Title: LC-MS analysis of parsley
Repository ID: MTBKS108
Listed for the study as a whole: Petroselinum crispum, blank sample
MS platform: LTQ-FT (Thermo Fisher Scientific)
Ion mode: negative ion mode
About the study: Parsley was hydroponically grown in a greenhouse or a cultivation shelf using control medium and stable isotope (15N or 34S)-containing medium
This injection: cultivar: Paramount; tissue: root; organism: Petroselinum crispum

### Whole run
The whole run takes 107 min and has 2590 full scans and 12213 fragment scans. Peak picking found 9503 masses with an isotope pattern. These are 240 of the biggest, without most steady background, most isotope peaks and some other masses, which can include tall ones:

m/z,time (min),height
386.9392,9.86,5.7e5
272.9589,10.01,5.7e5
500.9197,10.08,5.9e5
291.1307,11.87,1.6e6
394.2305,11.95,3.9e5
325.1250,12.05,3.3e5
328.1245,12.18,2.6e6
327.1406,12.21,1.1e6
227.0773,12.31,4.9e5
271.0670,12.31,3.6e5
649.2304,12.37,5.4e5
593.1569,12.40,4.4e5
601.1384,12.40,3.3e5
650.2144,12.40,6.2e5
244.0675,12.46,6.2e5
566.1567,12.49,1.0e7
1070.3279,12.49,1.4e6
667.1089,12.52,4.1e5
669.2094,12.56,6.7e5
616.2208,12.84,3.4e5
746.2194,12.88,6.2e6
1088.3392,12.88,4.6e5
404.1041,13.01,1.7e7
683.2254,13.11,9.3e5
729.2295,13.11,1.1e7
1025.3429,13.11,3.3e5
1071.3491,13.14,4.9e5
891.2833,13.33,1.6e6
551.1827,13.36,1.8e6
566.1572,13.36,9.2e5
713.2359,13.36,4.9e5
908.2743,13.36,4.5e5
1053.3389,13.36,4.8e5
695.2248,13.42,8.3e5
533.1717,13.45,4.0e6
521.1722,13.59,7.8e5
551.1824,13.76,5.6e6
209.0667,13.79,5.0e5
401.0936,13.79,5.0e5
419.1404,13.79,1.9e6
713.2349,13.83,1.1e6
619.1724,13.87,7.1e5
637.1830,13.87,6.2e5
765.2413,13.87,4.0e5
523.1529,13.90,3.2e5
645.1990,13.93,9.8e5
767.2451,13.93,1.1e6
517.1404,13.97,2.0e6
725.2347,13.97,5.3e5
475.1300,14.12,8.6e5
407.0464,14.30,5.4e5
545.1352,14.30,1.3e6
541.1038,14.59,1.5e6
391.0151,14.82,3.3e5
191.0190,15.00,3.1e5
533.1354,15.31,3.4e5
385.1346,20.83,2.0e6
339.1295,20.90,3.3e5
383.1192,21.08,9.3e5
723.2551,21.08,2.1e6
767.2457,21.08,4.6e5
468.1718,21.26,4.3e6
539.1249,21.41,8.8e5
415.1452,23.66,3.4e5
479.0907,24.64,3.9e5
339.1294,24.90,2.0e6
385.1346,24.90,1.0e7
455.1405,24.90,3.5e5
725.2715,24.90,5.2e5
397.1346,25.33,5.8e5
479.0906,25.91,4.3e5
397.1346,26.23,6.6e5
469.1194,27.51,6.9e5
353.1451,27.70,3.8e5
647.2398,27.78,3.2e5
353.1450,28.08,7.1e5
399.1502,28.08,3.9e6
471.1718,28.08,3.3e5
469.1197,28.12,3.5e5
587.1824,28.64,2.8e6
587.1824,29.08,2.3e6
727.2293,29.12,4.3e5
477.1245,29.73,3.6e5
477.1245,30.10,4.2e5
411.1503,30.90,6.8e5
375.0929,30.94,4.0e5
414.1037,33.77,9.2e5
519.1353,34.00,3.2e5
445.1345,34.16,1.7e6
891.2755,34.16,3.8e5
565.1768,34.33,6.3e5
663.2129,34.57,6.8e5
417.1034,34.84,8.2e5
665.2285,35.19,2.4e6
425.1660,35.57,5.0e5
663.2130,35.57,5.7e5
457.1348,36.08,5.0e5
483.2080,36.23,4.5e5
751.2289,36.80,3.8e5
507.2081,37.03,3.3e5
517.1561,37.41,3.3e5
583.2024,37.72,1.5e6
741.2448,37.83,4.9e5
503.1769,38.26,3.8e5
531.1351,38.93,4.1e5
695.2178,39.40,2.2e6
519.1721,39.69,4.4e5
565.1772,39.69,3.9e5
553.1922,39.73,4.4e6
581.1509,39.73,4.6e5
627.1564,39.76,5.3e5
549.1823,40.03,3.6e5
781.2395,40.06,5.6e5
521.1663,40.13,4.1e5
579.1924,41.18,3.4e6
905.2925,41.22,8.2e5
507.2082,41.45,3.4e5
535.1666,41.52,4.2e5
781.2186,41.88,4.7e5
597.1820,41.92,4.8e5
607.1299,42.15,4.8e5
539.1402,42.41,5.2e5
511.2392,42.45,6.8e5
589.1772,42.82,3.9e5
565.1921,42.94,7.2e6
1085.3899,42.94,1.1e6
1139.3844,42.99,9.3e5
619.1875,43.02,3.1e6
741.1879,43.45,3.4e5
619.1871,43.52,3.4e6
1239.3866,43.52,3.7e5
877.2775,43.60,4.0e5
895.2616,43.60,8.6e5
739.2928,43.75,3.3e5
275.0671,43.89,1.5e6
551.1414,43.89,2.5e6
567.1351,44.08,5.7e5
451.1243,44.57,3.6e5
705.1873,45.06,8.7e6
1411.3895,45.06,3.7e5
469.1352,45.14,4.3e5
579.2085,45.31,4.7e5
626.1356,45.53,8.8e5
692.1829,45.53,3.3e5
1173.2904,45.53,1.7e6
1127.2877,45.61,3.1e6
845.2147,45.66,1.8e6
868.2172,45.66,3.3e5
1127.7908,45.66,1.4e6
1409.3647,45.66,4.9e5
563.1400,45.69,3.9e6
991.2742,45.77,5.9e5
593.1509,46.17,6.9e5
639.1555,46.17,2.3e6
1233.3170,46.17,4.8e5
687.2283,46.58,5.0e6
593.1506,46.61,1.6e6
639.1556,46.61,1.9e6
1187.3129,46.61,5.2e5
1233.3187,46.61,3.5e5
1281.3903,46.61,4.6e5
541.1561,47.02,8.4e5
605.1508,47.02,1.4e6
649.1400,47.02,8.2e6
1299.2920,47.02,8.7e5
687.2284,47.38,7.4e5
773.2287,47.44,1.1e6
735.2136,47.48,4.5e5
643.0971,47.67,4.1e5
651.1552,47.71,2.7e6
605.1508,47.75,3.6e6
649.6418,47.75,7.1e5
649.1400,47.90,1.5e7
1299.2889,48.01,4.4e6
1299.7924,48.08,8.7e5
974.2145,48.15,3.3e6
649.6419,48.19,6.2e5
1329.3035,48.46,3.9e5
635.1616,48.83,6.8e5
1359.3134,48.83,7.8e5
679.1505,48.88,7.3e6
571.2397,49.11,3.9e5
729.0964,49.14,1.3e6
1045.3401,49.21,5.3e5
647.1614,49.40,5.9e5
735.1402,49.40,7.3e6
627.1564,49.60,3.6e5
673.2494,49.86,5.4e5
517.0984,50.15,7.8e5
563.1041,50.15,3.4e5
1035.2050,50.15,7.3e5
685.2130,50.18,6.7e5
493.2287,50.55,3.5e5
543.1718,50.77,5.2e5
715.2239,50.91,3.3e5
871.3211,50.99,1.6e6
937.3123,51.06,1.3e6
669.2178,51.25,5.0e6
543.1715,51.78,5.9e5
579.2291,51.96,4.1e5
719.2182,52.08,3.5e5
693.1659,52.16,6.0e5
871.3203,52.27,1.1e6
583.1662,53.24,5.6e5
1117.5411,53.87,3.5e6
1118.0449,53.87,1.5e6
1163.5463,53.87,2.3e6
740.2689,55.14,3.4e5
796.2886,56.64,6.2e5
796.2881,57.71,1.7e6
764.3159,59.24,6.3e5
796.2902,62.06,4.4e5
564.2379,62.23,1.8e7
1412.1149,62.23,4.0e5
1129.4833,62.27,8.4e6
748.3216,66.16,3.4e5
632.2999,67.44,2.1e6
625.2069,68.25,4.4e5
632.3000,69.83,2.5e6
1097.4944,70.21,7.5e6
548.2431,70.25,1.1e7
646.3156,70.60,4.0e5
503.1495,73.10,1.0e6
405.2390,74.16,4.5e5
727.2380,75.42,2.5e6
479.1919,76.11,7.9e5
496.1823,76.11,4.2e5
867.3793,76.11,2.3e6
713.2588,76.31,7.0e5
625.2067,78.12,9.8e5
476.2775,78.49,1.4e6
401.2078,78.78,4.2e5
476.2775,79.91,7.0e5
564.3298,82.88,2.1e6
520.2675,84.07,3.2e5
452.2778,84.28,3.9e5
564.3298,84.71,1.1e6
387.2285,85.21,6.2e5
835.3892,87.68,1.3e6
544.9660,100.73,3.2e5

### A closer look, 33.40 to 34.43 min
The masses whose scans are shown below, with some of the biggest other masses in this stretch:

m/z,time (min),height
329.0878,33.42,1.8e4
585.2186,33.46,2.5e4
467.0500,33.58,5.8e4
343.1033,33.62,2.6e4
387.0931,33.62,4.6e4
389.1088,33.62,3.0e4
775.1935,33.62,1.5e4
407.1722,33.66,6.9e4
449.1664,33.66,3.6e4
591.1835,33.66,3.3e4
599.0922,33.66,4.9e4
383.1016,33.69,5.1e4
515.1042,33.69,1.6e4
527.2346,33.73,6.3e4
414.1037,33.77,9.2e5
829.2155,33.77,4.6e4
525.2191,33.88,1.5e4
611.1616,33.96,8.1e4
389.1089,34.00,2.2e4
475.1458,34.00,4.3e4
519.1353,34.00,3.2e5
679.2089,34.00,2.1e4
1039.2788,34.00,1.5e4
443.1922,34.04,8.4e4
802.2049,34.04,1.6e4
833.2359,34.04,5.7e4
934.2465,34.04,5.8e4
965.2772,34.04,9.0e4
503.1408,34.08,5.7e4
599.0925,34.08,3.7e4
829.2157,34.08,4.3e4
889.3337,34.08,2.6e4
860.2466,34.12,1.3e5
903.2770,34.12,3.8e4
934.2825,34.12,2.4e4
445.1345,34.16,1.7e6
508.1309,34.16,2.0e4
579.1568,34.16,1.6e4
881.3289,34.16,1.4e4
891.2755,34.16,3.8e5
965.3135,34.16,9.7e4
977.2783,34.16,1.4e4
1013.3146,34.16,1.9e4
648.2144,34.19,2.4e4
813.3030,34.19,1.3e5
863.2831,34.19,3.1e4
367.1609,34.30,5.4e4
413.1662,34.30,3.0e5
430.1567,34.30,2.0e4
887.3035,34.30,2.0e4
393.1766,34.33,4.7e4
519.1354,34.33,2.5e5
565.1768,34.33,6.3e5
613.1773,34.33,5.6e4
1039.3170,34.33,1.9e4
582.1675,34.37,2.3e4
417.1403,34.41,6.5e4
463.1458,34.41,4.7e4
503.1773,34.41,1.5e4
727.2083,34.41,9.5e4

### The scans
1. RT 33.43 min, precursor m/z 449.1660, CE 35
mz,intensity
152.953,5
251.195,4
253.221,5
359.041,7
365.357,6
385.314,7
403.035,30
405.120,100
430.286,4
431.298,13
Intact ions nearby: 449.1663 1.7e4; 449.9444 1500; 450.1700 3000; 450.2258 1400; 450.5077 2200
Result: Tentative composition C19H29O12-. This scan alone may not settle the call. Some main peaks are unassigned, so the spectrum may be mixed.

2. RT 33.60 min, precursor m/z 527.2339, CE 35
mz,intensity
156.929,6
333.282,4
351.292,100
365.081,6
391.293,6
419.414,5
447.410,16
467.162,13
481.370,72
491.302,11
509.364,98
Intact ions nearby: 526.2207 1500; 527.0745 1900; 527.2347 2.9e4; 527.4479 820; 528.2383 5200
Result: Tentative composition C22H39O14-. This scan alone may not settle the call. Some main peaks are unassigned, so the spectrum may be mixed.

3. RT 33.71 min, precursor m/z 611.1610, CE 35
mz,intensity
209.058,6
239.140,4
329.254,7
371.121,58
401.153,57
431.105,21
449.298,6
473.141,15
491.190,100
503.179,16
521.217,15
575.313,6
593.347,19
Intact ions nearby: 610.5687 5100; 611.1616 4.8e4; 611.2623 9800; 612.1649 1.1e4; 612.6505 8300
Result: Tentative composition C27H31O16-. Confidence 0.56.
Peak assignments: 431.105: C14H23O15- (loss of C13H8O); 371.121: C13H23O12-

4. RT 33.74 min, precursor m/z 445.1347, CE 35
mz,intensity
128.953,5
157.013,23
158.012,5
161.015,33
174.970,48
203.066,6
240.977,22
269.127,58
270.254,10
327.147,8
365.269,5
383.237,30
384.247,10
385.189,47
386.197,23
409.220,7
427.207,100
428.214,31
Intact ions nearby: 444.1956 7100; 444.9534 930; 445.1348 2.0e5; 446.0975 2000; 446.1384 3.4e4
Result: Tentative composition C19H25O12-. This scan alone may not settle the call. Some main peaks are unassigned, so the spectrum may be mixed.

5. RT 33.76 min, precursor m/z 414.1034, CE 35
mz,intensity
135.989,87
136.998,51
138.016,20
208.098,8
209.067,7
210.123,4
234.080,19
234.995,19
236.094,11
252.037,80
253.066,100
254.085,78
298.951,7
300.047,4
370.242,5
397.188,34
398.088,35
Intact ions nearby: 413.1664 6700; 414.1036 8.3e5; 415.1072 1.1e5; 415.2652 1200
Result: Ion formula C17H20NO11-; adduct and structure open. This scan alone may not settle the call.

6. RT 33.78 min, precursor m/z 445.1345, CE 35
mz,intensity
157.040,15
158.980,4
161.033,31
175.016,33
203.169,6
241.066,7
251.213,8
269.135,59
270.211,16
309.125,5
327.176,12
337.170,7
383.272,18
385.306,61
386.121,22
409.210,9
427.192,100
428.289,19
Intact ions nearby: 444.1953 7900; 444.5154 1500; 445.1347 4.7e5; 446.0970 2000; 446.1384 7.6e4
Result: Tentative composition C19H25O12-. This scan alone may not settle the call. Some main peaks are unassigned, so the spectrum may be mixed.

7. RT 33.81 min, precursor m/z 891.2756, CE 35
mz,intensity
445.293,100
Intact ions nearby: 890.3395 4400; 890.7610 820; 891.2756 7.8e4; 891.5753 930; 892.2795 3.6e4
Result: Tentative composition C38H51O24-. This scan alone may not settle the call.

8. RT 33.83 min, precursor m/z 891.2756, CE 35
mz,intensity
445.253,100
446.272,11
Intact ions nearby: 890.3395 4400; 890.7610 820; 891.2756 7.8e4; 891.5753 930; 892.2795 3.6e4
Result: Tentative composition C38H51O24-. This scan alone may not settle the call. Confidence 0.83.
Peak assignments: 445.253: C33H33O-

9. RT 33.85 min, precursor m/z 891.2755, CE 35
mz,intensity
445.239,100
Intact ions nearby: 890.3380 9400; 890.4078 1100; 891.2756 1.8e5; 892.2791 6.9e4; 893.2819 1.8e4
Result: Tentative composition C38H51O24-. This scan alone may not settle the call. Confidence 0.83.
Peak assignments: 445.239: C29H33O4-

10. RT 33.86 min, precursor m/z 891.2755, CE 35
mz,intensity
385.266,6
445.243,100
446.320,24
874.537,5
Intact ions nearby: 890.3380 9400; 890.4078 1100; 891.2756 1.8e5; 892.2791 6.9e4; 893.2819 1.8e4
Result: Tentative composition C38H51O24-. This scan alone may not settle the call. Confidence 0.83.
Peak assignments: 446.320: C31H42O2-•; 445.243: C22H37O9-

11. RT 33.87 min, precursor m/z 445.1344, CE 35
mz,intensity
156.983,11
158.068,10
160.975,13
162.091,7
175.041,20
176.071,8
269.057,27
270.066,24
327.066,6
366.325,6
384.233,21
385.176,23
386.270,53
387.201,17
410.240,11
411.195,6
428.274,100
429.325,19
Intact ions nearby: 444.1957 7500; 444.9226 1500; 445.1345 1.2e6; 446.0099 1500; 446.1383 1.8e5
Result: Ion formula C19H25O12-; adduct and structure open. This scan alone may not settle the call. Some main peaks are unassigned, so the spectrum may be mixed.

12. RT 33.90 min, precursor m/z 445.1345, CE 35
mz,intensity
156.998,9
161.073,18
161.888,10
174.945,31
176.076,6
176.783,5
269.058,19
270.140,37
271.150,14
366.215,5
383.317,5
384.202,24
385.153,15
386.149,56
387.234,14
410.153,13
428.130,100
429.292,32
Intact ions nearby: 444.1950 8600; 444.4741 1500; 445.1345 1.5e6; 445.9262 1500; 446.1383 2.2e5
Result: Ion formula C19H25O12-; adduct and structure open. This scan alone may not settle the call. Some main peaks are unassigned, so the spectrum may be mixed.

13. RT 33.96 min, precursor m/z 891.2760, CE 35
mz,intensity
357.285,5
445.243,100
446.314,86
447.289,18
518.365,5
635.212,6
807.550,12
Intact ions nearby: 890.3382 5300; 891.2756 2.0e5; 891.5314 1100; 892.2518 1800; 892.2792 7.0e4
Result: Tentative composition C38H51O24-. This scan alone may not settle the call. Confidence 0.83.
Peak assignments: 447.289: C30H39O3-; 445.243: C22H37O9-

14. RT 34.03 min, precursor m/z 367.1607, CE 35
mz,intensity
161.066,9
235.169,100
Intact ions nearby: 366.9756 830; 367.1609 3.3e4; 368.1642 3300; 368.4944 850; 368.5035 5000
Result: Ion formula C15H27O10-; adduct and structure open. This scan alone may not settle the call. Some main peaks are unassigned, so the spectrum may be mixed.

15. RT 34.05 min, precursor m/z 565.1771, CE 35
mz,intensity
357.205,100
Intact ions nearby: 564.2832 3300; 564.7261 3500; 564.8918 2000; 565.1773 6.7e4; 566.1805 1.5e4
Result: Ion formula C23H33O16-; adduct and structure open. This scan alone may not settle the call.

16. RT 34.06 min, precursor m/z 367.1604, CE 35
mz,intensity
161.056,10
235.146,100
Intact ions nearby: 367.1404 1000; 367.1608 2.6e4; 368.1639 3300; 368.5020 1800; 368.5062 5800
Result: Ion formula C15H27O10-; adduct and structure open. This scan alone may not settle the call. Some main peaks are unassigned, so the spectrum may be mixed.

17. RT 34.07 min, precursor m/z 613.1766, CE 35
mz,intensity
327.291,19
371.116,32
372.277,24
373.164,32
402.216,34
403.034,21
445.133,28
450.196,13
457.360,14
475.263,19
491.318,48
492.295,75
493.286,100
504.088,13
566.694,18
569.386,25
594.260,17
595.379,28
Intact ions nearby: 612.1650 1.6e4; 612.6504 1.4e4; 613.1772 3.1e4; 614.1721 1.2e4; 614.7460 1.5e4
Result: Tentative composition C27H33O16-. This scan alone may not settle the call. Some main peaks are unassigned, so the spectrum may be mixed.

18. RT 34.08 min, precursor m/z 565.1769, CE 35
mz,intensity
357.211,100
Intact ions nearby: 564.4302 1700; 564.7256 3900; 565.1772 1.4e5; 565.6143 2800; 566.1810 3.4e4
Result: Ion formula C23H33O16-; adduct and structure open. This scan alone may not settle the call. Some main peaks are unassigned, so the spectrum may be mixed.

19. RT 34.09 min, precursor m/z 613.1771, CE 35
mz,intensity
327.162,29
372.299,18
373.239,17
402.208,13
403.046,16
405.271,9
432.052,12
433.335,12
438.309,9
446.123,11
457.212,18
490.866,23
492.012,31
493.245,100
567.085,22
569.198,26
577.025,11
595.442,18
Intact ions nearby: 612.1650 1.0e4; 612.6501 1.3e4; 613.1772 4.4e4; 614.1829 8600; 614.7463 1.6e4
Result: Tentative composition C27H33O16-. This scan alone may not settle the call. Some main peaks are unassigned, so the spectrum may be mixed.

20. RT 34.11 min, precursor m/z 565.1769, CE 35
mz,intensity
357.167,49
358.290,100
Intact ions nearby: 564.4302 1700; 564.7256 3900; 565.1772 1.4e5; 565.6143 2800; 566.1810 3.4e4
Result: Ion formula C23H33O16-; adduct and structure open. This scan alone may not settle the call. Some main peaks are unassigned, so the spectrum may be mixed.

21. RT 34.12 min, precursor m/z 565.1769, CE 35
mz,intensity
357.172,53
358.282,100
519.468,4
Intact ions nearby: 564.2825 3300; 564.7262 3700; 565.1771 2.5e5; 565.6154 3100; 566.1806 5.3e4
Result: Ion formula C23H33O16-; adduct and structure open. This scan alone may not settle the call. Some main peaks are unassigned, so the spectrum may be mixed.

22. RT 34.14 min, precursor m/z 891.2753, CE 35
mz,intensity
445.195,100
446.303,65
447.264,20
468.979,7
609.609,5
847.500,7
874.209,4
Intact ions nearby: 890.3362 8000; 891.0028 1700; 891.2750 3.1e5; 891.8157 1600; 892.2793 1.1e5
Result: Tentative composition C38H51O24-. Confidence 0.55.
Peak assignments: 446.303: C27H42O5-•; 445.195: C35H25-

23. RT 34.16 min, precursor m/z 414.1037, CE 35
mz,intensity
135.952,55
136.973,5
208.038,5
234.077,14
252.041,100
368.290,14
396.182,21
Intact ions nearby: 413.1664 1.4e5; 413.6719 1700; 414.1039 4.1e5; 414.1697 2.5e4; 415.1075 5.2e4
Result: Ion formula C17H20NO11-; adduct and structure open. This scan alone may not settle the call.

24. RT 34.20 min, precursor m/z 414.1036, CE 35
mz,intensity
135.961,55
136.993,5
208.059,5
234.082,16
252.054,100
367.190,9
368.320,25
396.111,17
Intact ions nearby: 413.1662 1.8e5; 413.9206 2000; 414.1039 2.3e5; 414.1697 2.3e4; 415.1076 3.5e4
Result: Ion formula C17H20NO11-; adduct and structure open. This scan alone may not settle the call.

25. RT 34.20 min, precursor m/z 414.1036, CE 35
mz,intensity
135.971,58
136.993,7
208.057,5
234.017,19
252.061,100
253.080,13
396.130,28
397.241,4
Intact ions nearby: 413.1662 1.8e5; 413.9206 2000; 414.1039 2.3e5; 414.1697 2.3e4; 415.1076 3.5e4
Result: Ion formula C17H20NO11-; adduct and structure open. This scan alone may not settle the call.

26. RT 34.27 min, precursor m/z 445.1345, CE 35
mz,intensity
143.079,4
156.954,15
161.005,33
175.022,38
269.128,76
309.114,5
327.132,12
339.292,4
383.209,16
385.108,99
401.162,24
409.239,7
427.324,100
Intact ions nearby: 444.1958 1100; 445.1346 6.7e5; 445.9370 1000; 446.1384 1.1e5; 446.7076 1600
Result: Ion formula C19H25O12-; adduct and structure open. This scan alone may not settle the call. Some main peaks are unassigned, so the spectrum may be mixed.

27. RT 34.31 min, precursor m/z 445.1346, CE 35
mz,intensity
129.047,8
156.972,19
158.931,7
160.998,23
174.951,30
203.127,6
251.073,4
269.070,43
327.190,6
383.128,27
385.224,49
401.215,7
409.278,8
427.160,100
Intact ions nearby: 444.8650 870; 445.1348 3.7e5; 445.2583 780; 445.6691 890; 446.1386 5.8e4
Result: Ion formula C19H25O12-; adduct and structure open. This scan alone may not settle the call. Some main peaks are unassigned, so the spectrum may be mixed.

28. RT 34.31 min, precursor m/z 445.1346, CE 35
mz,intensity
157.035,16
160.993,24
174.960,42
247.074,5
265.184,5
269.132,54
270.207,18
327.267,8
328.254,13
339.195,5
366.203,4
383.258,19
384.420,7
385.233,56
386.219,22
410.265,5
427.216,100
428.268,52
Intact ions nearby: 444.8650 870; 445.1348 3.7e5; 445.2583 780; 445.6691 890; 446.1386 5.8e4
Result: Ion formula C19H25O12-; adduct and structure open. This scan alone may not settle the call. Some main peaks are unassigned, so the spectrum may be mixed.

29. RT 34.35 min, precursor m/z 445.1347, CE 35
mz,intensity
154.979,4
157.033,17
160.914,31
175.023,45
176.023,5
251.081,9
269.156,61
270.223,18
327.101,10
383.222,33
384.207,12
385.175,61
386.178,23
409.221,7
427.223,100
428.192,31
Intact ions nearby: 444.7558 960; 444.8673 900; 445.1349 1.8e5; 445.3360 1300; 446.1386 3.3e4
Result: Tentative composition C19H25O12-. Some main peaks are unassigned, so the spectrum may be mixed.

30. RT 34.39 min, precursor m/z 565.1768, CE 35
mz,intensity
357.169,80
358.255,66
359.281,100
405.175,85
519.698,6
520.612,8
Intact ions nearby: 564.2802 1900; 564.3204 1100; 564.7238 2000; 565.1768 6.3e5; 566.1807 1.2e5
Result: Ion formula C23H33O16-; adduct and structure open. This scan alone may not settle the call. Some main peaks are unassigned, so the spectrum may be mixed.

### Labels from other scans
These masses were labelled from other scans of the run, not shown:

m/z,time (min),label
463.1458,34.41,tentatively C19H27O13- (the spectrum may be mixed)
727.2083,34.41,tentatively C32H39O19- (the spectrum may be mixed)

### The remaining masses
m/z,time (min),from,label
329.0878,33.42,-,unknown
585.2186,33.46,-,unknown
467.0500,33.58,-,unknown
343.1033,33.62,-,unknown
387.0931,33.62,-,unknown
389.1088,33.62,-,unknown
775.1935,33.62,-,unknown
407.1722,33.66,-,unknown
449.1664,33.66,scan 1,tentatively C19H29O12- (the spectrum may be mixed)
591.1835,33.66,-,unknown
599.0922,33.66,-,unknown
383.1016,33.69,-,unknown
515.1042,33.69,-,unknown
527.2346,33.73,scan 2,tentatively C22H39O14- (the spectrum may be mixed)
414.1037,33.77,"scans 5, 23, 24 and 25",probably C17H20NO11-
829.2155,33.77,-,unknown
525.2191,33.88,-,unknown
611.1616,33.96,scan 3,tentatively C27H31O16-
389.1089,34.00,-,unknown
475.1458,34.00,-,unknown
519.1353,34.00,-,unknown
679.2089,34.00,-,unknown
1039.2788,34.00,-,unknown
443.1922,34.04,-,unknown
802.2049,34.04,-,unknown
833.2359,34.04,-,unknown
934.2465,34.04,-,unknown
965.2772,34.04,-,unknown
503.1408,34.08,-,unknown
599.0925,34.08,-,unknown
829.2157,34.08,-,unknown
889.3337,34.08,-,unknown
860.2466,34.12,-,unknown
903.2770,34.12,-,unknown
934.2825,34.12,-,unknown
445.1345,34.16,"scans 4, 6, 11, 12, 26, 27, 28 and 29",tentatively C19H25O12- (the spectrum may be mixed)
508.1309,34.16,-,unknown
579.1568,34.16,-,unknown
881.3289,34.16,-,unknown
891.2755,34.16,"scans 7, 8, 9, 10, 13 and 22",tentatively C38H51O24-
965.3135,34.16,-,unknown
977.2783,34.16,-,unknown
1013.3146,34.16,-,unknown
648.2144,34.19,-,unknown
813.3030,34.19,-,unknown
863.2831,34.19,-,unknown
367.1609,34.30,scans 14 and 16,"probably C15H27O10- (the spectrum may be mixed), which with 413.1662 and 430.1567 fits [M-H]- of C15H28O10"
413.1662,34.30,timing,probably [M+HCOO]- of the molecule that gives 367.1609 (C15H28O10)
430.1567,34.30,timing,probably [M+NO3]- of the molecule that gives 367.1609 (C15H28O10)
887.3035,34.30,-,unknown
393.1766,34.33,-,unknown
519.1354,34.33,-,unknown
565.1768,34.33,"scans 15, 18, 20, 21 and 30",probably C23H33O16-
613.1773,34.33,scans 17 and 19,tentatively C27H33O16- (the spectrum may be mixed)
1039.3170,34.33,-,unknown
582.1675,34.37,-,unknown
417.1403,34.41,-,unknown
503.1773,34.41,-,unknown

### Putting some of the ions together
- At 34.30 min, 3 masses probably come from one molecule, C15H28O10: 367.1609 [M-H]-, 413.1662 [M+HCOO]- and 430.1567 [M+NO3]-.